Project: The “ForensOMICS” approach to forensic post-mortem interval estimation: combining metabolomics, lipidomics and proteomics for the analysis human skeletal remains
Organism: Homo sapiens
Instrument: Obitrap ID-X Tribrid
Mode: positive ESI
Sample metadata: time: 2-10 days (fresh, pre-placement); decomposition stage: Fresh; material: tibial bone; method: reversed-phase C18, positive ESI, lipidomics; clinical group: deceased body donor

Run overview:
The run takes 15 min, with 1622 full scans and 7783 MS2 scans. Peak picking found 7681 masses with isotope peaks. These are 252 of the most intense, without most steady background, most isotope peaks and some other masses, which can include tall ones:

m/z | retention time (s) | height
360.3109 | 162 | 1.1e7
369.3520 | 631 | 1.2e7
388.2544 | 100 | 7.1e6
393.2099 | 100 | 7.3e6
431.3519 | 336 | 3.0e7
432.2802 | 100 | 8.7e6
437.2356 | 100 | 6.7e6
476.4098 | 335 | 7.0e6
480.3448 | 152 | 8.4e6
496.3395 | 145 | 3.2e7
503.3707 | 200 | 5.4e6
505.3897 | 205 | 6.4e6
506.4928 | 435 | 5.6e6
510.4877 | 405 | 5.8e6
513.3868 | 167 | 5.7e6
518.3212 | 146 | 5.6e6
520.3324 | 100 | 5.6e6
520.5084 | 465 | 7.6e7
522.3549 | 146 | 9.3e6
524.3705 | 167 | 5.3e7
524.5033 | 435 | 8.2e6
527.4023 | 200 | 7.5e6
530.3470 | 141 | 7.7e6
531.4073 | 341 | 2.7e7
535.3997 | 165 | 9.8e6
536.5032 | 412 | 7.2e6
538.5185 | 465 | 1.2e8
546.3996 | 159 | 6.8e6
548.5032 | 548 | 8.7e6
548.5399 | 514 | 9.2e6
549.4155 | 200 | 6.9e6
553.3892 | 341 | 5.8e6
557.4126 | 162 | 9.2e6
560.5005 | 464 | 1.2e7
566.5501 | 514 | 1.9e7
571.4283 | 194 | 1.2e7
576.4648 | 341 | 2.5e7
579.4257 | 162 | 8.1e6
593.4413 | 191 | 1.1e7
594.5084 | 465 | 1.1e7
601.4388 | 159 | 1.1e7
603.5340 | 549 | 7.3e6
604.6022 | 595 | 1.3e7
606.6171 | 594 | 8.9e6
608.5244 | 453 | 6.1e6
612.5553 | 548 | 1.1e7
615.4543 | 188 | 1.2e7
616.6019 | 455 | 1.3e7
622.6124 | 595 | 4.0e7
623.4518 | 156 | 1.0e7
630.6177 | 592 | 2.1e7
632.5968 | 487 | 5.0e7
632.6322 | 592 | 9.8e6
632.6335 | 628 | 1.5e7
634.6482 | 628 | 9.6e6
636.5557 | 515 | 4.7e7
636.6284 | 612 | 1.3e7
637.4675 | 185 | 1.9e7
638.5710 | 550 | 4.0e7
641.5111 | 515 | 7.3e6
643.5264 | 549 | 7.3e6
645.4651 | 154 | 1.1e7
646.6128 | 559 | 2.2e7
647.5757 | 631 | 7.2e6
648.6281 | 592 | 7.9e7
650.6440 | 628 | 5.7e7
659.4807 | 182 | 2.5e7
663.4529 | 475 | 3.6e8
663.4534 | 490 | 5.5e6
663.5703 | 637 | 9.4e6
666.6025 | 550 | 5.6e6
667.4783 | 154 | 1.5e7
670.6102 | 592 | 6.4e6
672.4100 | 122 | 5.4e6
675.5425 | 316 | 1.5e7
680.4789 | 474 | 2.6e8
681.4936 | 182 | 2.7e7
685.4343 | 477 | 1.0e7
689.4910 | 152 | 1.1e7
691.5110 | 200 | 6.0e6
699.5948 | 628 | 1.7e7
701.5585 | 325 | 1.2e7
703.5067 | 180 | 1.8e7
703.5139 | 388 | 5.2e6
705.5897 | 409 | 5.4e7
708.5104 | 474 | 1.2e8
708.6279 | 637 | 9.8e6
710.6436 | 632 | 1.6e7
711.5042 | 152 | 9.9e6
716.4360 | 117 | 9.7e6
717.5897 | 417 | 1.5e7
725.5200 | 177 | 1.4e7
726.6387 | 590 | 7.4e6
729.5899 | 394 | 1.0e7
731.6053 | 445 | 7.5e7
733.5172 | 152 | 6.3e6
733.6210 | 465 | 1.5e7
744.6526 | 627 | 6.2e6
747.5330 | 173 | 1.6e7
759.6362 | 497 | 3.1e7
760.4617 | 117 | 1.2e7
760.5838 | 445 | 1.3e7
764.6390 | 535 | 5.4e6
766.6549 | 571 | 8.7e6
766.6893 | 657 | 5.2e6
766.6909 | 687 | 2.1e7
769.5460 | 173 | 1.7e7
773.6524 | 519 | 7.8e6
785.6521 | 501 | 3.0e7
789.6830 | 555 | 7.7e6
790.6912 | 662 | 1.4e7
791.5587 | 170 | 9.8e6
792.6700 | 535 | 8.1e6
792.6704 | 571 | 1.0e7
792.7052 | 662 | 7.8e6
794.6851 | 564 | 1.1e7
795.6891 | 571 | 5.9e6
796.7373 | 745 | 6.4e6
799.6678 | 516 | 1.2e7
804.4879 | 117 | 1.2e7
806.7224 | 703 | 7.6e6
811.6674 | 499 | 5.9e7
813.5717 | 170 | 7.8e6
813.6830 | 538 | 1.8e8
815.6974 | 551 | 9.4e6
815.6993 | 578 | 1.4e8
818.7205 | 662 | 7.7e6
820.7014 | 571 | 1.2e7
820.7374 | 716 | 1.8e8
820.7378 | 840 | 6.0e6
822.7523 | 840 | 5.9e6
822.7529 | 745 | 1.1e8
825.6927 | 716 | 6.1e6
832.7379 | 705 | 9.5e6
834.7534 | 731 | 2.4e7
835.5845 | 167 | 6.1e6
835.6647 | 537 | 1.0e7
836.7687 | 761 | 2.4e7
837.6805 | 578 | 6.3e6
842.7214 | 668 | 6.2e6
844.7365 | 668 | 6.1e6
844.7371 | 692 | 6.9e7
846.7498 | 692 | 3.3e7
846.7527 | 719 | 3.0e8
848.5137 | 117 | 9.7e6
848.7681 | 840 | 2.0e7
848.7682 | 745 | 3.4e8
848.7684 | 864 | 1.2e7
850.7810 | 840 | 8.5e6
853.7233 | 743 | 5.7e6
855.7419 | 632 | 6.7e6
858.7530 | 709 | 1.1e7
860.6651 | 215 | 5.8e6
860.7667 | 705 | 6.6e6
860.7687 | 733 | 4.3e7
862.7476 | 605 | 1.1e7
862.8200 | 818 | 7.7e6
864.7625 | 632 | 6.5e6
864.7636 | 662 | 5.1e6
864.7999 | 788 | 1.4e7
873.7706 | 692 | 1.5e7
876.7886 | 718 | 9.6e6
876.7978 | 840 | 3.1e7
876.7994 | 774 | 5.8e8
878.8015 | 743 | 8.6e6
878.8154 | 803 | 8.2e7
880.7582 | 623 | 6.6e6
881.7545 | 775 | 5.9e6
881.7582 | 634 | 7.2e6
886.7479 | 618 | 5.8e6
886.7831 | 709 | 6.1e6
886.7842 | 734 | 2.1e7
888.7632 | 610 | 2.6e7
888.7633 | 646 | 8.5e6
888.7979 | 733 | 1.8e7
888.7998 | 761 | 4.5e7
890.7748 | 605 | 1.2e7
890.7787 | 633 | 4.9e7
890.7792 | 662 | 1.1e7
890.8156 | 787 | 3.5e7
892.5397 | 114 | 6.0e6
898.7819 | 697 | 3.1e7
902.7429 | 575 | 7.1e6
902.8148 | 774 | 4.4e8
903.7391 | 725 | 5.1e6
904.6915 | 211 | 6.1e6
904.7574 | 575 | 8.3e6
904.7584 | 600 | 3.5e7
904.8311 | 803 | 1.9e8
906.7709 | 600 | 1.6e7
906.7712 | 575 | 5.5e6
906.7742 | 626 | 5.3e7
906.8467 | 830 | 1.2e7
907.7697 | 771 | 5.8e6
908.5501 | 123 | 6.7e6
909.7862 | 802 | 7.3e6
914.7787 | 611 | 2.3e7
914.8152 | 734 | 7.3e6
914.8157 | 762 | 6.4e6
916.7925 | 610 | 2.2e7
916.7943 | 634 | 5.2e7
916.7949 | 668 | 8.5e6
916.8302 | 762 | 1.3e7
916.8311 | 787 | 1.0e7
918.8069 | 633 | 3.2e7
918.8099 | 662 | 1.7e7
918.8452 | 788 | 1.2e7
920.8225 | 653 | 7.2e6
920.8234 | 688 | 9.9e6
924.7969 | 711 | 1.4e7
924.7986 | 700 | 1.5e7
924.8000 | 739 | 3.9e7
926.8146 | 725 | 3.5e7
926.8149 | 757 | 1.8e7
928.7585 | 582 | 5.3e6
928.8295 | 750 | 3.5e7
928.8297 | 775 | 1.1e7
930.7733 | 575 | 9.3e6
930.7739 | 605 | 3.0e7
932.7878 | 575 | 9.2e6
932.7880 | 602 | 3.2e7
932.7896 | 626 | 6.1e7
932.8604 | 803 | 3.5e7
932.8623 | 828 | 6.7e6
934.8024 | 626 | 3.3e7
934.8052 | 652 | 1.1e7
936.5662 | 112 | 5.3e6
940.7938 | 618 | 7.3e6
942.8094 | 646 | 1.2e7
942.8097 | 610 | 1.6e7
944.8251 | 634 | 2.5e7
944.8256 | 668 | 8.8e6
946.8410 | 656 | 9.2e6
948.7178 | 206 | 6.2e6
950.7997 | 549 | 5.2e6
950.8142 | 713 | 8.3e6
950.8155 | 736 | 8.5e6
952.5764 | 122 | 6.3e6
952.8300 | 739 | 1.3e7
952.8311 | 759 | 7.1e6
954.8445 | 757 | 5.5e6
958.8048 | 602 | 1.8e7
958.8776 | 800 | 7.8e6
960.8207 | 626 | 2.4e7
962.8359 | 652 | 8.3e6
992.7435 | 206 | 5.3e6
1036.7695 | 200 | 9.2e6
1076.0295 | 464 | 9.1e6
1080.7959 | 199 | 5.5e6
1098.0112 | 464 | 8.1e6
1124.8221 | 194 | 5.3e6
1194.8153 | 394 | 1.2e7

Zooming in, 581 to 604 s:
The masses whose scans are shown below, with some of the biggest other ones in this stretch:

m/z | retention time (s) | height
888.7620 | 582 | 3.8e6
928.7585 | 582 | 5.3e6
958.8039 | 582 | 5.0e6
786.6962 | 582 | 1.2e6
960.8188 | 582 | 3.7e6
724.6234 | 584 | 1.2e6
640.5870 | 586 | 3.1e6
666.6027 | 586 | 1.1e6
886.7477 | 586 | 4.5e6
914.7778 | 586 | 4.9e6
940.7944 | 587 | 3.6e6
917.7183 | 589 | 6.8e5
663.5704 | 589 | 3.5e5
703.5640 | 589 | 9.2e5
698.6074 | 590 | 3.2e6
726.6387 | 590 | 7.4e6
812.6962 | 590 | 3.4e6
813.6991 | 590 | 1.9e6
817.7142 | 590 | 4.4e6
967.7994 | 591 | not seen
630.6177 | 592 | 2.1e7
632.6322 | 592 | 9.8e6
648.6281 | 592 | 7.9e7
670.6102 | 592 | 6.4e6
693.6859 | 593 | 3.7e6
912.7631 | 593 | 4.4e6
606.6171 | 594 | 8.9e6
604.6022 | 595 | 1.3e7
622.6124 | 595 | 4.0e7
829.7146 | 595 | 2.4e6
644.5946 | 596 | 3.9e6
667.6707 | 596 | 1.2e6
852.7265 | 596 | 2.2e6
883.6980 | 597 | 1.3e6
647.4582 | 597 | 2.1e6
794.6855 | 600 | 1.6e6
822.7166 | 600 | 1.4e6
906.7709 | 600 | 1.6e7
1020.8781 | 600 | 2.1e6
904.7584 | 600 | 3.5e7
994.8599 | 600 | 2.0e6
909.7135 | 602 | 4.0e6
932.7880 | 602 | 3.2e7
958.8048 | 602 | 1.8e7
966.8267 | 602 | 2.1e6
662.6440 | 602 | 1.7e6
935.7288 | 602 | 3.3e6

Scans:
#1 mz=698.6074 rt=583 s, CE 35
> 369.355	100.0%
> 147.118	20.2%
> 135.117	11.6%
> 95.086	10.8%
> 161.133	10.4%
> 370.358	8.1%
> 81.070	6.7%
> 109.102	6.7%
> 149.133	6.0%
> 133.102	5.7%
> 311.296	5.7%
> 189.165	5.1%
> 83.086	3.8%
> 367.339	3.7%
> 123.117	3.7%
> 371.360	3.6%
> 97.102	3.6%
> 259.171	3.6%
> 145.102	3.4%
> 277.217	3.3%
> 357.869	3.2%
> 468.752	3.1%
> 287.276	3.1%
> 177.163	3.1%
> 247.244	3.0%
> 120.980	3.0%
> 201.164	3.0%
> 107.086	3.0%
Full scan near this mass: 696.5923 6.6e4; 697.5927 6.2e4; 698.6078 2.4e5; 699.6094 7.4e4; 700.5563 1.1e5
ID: Ion formula probably C45H80NO4+. A better scan would help confirm this.

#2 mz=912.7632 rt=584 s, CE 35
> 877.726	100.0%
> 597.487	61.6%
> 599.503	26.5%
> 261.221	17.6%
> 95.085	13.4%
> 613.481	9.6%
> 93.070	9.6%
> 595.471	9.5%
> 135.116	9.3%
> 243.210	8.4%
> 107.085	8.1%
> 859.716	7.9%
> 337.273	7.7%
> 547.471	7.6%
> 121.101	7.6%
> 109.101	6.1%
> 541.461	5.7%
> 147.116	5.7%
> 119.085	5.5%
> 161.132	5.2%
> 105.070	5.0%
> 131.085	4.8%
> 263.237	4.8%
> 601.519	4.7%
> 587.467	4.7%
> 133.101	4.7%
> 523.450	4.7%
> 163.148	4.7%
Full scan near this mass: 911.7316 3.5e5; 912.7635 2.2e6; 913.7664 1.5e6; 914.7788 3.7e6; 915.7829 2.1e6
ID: Ion formula probably C57H102NO7+.
Fragment ions:
- 93.070 = C7H9+
- 95.085 = C7H11+
- 105.070 = C8H9+
- 107.085 = C8H11+
- 109.101 = C8H13+
- 119.085 = C9H11+
- 121.101 = C9H13+
- 131.085 = C10H11+
- 135.116 = C10H15+
- 147.116 = C11H15+
- 161.132 = C12H17+
- 163.148 = C12H19+
- 243.210 = C18H27+
- 261.221 = C18H29O+
- 263.237 = C18H31O+
- 337.273 = C21H37O3+
- 523.450 = C36H59O2+
- 541.461 = C36H61O3+
- 547.471 = C35H63O4+
- 587.467 = C37H63O5+
- 595.471 = C39H63O4+
- 597.487 = C39H65O4+
- 599.503 = C39H67O4+
- 601.519 = C39H69O4+
- 613.481 = C39H65O5+
- 859.716 = C57H95O5+ (2 H2O + NH3 lost)
- 877.726 = C57H97O6+ (H2O + NH3 lost)

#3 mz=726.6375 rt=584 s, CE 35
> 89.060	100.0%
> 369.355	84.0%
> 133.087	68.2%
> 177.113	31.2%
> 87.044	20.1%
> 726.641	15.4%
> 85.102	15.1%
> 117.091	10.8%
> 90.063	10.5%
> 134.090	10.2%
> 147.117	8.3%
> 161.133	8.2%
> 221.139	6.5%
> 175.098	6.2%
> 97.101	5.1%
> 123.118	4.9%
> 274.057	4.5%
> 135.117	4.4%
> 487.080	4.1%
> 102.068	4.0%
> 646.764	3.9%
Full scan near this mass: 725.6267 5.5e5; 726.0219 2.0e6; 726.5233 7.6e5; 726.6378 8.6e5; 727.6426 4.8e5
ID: Fragments with one fitting formula: 117.091 C6H13O2+, 97.101 C7H13+, 89.060 C4H9O2+, 87.044 C4H7O2+. Possible markers: 89.060 (polyethylene glycol unit). The spectrum may be mixed.

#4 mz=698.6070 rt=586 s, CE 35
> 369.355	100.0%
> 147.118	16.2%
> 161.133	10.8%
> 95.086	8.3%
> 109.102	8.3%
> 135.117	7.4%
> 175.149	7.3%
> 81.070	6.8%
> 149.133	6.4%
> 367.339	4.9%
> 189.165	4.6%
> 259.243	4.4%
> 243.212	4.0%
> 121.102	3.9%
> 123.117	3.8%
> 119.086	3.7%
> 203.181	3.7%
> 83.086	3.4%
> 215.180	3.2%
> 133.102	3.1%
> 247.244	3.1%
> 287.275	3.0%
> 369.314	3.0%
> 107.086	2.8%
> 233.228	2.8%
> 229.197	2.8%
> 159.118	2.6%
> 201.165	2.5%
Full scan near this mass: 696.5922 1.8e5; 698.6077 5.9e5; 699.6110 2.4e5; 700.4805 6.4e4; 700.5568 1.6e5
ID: Ion formula probably C45H80NO4+. A better scan would help confirm this.

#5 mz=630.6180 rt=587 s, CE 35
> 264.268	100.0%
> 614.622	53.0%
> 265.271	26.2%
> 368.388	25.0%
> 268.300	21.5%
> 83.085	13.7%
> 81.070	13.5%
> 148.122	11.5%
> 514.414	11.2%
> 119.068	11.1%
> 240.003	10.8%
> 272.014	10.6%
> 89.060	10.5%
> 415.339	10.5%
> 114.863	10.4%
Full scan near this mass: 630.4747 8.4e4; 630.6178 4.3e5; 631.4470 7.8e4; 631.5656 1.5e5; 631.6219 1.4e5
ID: Ion formula probably C42H80NO2+. Confidence 0.80. Likely class: Sphingolipids.
Fragment ions:
- 81.070 = C6H9+
- 83.085 = C6H11+
- 264.268 = C18H34N+
- 268.300 = C18H38N+
- 368.388 = C24H50NO+

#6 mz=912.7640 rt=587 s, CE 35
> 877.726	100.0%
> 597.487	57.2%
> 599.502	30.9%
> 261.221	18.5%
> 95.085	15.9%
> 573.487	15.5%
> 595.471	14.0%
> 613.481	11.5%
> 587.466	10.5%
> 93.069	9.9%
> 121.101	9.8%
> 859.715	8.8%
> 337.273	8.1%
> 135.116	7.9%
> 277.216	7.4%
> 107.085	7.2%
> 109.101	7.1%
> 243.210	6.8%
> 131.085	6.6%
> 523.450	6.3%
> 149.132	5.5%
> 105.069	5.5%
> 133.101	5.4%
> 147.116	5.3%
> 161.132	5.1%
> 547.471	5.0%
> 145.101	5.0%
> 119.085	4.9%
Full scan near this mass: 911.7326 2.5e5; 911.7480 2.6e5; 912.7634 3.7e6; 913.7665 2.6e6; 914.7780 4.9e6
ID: Ion formula probably C57H102NO7+.
Fragment ions:
- 93.069 = C7H9+
- 95.085 = C7H11+
- 105.069 = C8H9+
- 107.085 = C8H11+
- 109.101 = C8H13+
- 119.085 = C9H11+
- 121.101 = C9H13+
- 131.085 = C10H11+
- 135.116 = C10H15+
- 145.101 = C11H13+
- 147.116 = C11H15+
- 149.132 = C11H17+
- 161.132 = C12H17+
- 243.210 = C18H27+
- 261.221 = C18H29O+
- 277.216 = C18H29O2+
- 337.273 = C21H37O3+
- 523.450 = C36H59O2+
- 547.471 = C35H63O4+
- 573.487 = C37H65O4+
- 587.466 = C37H63O5+
- 595.471 = C39H63O4+
- 597.487 = C39H65O4+
- 599.502 = C39H67O4+
- 613.481 = C39H65O5+
- 859.715 = C57H95O5+ (2 H2O + NH3 lost)
- 877.726 = C57H97O6+ (H2O + NH3 lost)

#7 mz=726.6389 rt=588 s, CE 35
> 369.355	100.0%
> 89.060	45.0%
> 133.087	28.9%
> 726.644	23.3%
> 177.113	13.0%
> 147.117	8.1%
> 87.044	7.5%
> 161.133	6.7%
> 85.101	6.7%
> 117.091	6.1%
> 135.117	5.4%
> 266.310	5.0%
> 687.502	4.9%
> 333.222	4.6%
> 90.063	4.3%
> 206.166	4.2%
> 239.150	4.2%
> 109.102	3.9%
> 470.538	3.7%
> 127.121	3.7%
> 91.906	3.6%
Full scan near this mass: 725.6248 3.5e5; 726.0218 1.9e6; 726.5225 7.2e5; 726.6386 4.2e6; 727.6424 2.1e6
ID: Fragments with one fitting formula: 147.117 C11H15+, 117.091 C6H13O2+, 89.060 C4H9O2+, 87.044 C4H7O2+, 85.101 C6H13+. Possible markers: 89.060 (polyethylene glycol unit).

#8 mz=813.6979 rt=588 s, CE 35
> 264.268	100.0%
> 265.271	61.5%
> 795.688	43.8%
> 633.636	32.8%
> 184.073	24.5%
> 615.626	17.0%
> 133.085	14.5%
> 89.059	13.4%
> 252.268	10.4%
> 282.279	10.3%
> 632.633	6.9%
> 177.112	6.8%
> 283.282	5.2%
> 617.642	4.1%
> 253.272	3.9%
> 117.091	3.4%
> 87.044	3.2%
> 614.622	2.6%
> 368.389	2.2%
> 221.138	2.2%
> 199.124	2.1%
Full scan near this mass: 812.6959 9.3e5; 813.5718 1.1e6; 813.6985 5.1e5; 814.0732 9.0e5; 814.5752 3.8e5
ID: [M+H]+ of HexCer 42:1;O2, C48H93NO8. What was isolated is the M+1 isotope of that ion. Confidence 0.93. The spectrum may be mixed.

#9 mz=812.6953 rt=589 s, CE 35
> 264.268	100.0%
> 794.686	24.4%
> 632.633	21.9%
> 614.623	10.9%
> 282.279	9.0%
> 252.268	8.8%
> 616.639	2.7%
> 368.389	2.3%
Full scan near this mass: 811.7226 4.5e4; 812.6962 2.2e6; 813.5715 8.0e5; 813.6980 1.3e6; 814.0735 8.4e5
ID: The fragments point to hexosylceramide: HexCer 18:1;O2/24:0, C48H93NO8, [M+H]+.
Fragment ions:
- 252.268 = C17H34N+
- 264.268 = C18H34N+
- 282.279 = C18H36NO+
- 614.623 = C42H80NO+
- 632.633 = C42H82NO2+
- 794.686 = C48H92NO7+ (H2O lost)

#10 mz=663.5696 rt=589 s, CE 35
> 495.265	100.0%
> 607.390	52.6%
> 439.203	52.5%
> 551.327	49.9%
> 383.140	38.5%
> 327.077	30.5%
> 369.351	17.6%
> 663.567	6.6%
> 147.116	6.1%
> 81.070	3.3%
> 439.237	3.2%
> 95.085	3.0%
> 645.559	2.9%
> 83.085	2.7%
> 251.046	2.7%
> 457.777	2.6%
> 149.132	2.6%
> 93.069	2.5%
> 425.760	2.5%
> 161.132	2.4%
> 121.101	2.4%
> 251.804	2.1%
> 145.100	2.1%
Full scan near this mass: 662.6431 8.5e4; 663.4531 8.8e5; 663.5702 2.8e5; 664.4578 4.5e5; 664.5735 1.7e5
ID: The ion is C45H75O3+. A better scan would help confirm this. Some main peaks are unassigned, so the spectrum may be mixed. The spectrum may be mixed.

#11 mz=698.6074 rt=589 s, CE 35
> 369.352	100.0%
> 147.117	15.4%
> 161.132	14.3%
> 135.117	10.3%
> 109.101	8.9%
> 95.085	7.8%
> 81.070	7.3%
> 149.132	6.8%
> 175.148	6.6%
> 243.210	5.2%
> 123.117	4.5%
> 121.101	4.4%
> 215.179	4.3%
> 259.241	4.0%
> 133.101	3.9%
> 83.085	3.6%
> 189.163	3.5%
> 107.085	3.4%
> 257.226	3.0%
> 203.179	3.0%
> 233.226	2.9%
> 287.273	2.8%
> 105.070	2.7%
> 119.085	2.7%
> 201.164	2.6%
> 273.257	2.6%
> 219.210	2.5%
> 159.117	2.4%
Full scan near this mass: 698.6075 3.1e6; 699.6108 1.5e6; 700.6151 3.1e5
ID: C45H80NO4+; most likely C45H76O4 as [M+NH4]+. No structure assigned. Confidence 0.81.
Fragment ions:
- 81.070 = C6H9+
- 95.085 = C7H11+
- 109.101 = C8H13+
- 121.101 = C9H13+
- 123.117 = C9H15+
- 135.117 = C10H15+
- 147.117 = C11H15+
- 149.132 = C11H17+
- 161.132 = C12H17+
- 175.148 = C13H19+
- 215.179 = C16H23+
- 243.210 = C18H27+
- 259.241 = C19H31+
- 369.352 = C27H45+

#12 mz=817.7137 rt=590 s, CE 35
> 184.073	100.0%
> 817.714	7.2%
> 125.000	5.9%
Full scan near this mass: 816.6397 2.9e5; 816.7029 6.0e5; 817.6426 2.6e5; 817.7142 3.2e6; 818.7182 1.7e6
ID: C47H98N2O6P+; most likely C47H97N2O6P as [M+H]+. No structure assigned. Confidence 0.87. Likely class: Sphingolipids.
Fragment ions:
- 125.000 = C2H6O4P+
- 184.073 = C5H15NO4P+
- 817.714 = precursor

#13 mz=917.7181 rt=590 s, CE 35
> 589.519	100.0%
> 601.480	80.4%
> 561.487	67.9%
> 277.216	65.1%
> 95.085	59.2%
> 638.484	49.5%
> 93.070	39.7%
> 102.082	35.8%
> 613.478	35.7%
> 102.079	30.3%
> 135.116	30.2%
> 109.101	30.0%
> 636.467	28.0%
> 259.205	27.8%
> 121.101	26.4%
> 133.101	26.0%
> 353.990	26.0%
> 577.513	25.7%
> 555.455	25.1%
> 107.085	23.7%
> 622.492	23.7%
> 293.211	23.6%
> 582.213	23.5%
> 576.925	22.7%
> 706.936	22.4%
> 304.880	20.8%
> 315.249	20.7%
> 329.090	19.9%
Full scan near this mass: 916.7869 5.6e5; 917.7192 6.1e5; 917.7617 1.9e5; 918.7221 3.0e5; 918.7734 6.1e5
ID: Ion formula probably C57H98NaO7+.
Fragment ions:
- 93.070 = C7H9+
- 95.085 = C7H11+
- 107.085 = C8H11+
- 109.101 = C8H13+
- 121.101 = C9H13+
- 135.116 = C10H15+
- 259.205 = C18H27O+
- 277.216 = C18H29O2+
- 293.211 = C18H29O3+
- 561.487 = C36H65O4+
- 577.513 = C35H70NaO4+
- 589.519 = C38H69O4+
- 613.478 = C37H66NaO5+
- 638.484 = C39H67NaO5+•

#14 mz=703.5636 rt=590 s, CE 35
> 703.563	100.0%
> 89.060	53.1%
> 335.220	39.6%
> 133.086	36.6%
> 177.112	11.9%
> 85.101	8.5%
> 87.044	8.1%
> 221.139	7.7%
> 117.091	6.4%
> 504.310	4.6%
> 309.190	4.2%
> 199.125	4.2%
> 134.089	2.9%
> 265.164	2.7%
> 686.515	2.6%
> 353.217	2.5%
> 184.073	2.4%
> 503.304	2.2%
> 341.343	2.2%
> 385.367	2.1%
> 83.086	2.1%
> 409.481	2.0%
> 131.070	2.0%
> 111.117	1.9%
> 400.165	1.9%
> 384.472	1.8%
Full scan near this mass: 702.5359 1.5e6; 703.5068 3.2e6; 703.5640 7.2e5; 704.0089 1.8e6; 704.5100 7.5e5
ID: Appears at about the same time as scan 11, and the two masses fit one molecule, C45H76O4, as [M+NH4]+ there and [M+Na]+ here. Without that clue: Fragments with one fitting formula: 117.091 C6H13O2+, 89.060 C4H9O2+, 87.044 C4H7O2+, 85.101 C6H13+. Possible markers: 89.060 (polyethylene glycol unit). The spectrum may be mixed.

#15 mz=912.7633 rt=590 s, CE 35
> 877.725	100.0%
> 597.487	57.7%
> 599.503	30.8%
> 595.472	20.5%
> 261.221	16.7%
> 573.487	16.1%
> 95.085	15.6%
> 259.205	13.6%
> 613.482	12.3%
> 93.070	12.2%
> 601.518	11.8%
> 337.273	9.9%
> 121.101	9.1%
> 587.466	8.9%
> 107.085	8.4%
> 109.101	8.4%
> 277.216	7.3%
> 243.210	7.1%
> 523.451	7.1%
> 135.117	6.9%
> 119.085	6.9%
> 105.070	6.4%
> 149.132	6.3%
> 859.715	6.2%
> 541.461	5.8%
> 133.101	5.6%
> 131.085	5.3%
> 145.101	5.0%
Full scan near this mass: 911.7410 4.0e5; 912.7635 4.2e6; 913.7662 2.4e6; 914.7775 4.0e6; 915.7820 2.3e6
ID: Ion formula probably C57H102NO7+.
Fragment ions:
- 93.070 = C7H9+
- 95.085 = C7H11+
- 105.070 = C8H9+
- 107.085 = C8H11+
- 109.101 = C8H13+
- 119.085 = C9H11+
- 121.101 = C9H13+
- 131.085 = C10H11+
- 135.117 = C10H15+
- 145.101 = C11H13+
- 149.132 = C11H17+
- 243.210 = C18H27+
- 259.205 = C18H27O+
- 261.221 = C18H29O+
- 277.216 = C18H29O2+
- 337.273 = C21H37O3+
- 523.451 = C36H59O2+
- 541.461 = C36H61O3+
- 573.487 = C37H65O4+
- 587.466 = C37H63O5+
- 595.472 = C39H63O4+
- 597.487 = C39H65O4+
- 599.503 = C39H67O4+
- 601.518 = C39H69O4+
- 613.482 = C39H65O5+
- 859.715 = C57H95O5+ (2 H2O + NH3 lost)
- 877.725 = C57H97O6+ (H2O + NH3 lost)

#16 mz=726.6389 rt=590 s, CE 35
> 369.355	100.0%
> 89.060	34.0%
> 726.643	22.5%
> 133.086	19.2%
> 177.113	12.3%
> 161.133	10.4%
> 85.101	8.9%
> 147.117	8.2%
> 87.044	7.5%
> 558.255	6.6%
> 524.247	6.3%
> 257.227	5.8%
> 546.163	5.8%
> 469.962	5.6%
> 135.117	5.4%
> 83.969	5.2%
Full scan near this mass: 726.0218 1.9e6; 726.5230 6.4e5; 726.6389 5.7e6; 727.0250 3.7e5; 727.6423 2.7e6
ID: Fragments with one fitting formula: 89.060 C4H9O2+, 87.044 C4H7O2+, 85.101 C6H13+. Possible markers: 89.060 (polyethylene glycol unit).

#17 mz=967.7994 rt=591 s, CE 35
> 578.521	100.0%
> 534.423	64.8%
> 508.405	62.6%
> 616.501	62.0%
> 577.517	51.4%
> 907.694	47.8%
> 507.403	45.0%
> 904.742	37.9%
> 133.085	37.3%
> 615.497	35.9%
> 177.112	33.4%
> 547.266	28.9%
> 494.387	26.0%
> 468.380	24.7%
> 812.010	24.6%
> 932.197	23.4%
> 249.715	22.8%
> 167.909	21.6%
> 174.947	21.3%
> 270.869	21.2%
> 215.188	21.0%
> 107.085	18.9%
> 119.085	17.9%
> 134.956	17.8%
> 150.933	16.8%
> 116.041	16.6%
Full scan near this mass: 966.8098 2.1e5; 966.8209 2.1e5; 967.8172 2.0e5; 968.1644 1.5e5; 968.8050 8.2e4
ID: Fragments with one fitting formula: 119.085 C9H11+, 107.085 C8H11+.

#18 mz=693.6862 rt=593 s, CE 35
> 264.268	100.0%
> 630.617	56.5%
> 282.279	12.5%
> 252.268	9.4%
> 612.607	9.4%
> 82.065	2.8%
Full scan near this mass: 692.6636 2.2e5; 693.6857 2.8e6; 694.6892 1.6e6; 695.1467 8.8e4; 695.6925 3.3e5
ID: A weak lead: Cer 44:2;O2, C44H85NO3, [M+NH4]+. Confidence 0.66.
Fragment ions:
- 252.268 = C17H34N+
- 264.268 = C18H34N+
- 282.279 = C18H36NO+
- 612.607 = C42H78NO+
- 630.617 = C42H80NO2+

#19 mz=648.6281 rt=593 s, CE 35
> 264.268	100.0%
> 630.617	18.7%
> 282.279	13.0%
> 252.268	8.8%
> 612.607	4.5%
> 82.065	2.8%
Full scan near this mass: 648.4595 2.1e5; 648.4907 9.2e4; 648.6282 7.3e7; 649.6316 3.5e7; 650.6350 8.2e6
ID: Fragments are those of a ceramide. Mass fits Cer 18:1;O2/24:1, C42H81NO3, as [M+H]+.
Fragment ions:
- 252.268 = C17H34N+
- 264.268 = C18H34N+
- 282.279 = C18H36NO+
- 612.607 = C42H78NO+ (2 H2O lost)
- 630.617 = C42H80NO2+ (H2O lost)

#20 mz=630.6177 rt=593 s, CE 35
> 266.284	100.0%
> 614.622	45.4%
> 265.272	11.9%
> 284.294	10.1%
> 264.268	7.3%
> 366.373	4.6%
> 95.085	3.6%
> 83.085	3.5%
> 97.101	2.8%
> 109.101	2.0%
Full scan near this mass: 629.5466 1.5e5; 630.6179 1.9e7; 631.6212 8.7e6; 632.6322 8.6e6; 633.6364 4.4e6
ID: Appears at about the same time as scan 19, which has this ion among its fragments, so it may be a piece formed before the scan. From this scan alone: The ion is C42H80NO2+. Confidence 0.94.
Fragment ions:
- 264.268 = C18H34N+
- 266.284 = C18H36N+
- 284.294 = C18H38NO+
- 366.373 = C24H48NO+

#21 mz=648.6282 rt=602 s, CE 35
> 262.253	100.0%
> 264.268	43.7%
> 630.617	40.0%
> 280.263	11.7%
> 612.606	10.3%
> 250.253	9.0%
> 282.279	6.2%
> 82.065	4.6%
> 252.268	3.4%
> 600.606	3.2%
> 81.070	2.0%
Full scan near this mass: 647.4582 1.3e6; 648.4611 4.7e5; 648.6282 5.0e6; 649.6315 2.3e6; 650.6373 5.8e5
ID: [M+H]+ of Cer 42:2;O2, C42H81NO3 (rule-based lipid annotation).
Fragment ions:
- 82.065 = C5H8N+
- 250.253 = C17H32N+
- 262.253 = C18H32N+
- 264.268 = C18H34N+
- 280.263 = C18H34NO+
- 282.279 = C18H36NO+
- 612.606 = C42H78NO+ (2 H2O lost)
- 630.617 = C42H80NO2+ (H2O lost)

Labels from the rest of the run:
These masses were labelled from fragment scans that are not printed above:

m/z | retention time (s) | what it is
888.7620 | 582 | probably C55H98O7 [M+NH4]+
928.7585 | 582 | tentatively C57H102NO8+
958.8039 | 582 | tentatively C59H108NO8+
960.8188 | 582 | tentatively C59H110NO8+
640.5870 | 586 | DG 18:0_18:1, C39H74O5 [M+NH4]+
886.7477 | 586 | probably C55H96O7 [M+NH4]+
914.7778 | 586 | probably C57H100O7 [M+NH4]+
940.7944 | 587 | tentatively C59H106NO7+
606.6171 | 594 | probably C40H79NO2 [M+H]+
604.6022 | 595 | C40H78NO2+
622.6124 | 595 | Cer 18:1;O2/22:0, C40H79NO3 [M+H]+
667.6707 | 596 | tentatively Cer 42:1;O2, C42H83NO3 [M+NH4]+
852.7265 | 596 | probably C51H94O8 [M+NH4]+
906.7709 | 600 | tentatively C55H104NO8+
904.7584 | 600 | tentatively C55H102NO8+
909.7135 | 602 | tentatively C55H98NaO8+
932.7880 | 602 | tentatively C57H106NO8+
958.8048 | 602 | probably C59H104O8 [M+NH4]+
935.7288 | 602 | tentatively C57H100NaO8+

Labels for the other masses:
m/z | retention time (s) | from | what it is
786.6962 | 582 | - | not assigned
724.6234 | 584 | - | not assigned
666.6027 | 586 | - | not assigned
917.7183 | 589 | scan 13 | tentatively C57H98NaO7+
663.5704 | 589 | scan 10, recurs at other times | probably C45H75O3+ (the spectrum may be mixed) (perhaps background, or a peak's tail)
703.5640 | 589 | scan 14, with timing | probably [M+Na]+ of the molecule that gives 698.6074 (C45H76O4)
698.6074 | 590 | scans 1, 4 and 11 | probably C45H76O4 [M+NH4]+
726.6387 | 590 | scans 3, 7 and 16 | not assigned
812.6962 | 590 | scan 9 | HexCer 18:1;O2/24:0, C48H93NO8 [M+H]+
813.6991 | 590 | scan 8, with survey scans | probably an isotope peak of 812.6962
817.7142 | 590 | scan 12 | probably C47H97N2O6P [M+H]+
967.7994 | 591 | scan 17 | not assigned
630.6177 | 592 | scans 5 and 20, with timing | C42H80NO2+, probably an in-source fragment of the molecule that gives 648.6281 (Cer 18:1;O2/24:1)
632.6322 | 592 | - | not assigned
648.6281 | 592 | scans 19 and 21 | Cer 18:1;O2/24:1, C42H81NO3 [M+H]+
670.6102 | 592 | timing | probably [M+Na]+ of the molecule that gives 648.6281 (Cer 18:1;O2/24:1)
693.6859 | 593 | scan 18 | tentatively Cer 44:2;O2, C44H85NO3 [M+NH4]+
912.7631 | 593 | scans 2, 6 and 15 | tentatively C57H102NO7+
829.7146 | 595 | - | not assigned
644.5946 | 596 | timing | probably [M+Na]+ of the molecule that gives 622.6124 (Cer 18:1;O2/22:0)
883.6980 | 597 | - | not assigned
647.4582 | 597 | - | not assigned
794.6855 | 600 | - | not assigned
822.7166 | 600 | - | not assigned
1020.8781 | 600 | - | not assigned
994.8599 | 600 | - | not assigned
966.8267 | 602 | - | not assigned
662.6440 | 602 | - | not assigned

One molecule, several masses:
- At 590 s, 2 masses probably come from one molecule, C45H76O4: 698.6074 [M+NH4]+ and 703.5640 [M+Na]+.
- At 592 s, 3 masses probably come from one molecule, Cer 18:1;O2/24:1 (C42H81NO3): 648.6281 [M+H]+, 670.6102 [M+Na]+ and 630.6177 fragment.
- At 595 s, 2 masses probably come from one molecule, Cer 18:1;O2/22:0 (C40H79NO3): 622.6124 [M+H]+ and 644.5946 [M+Na]+.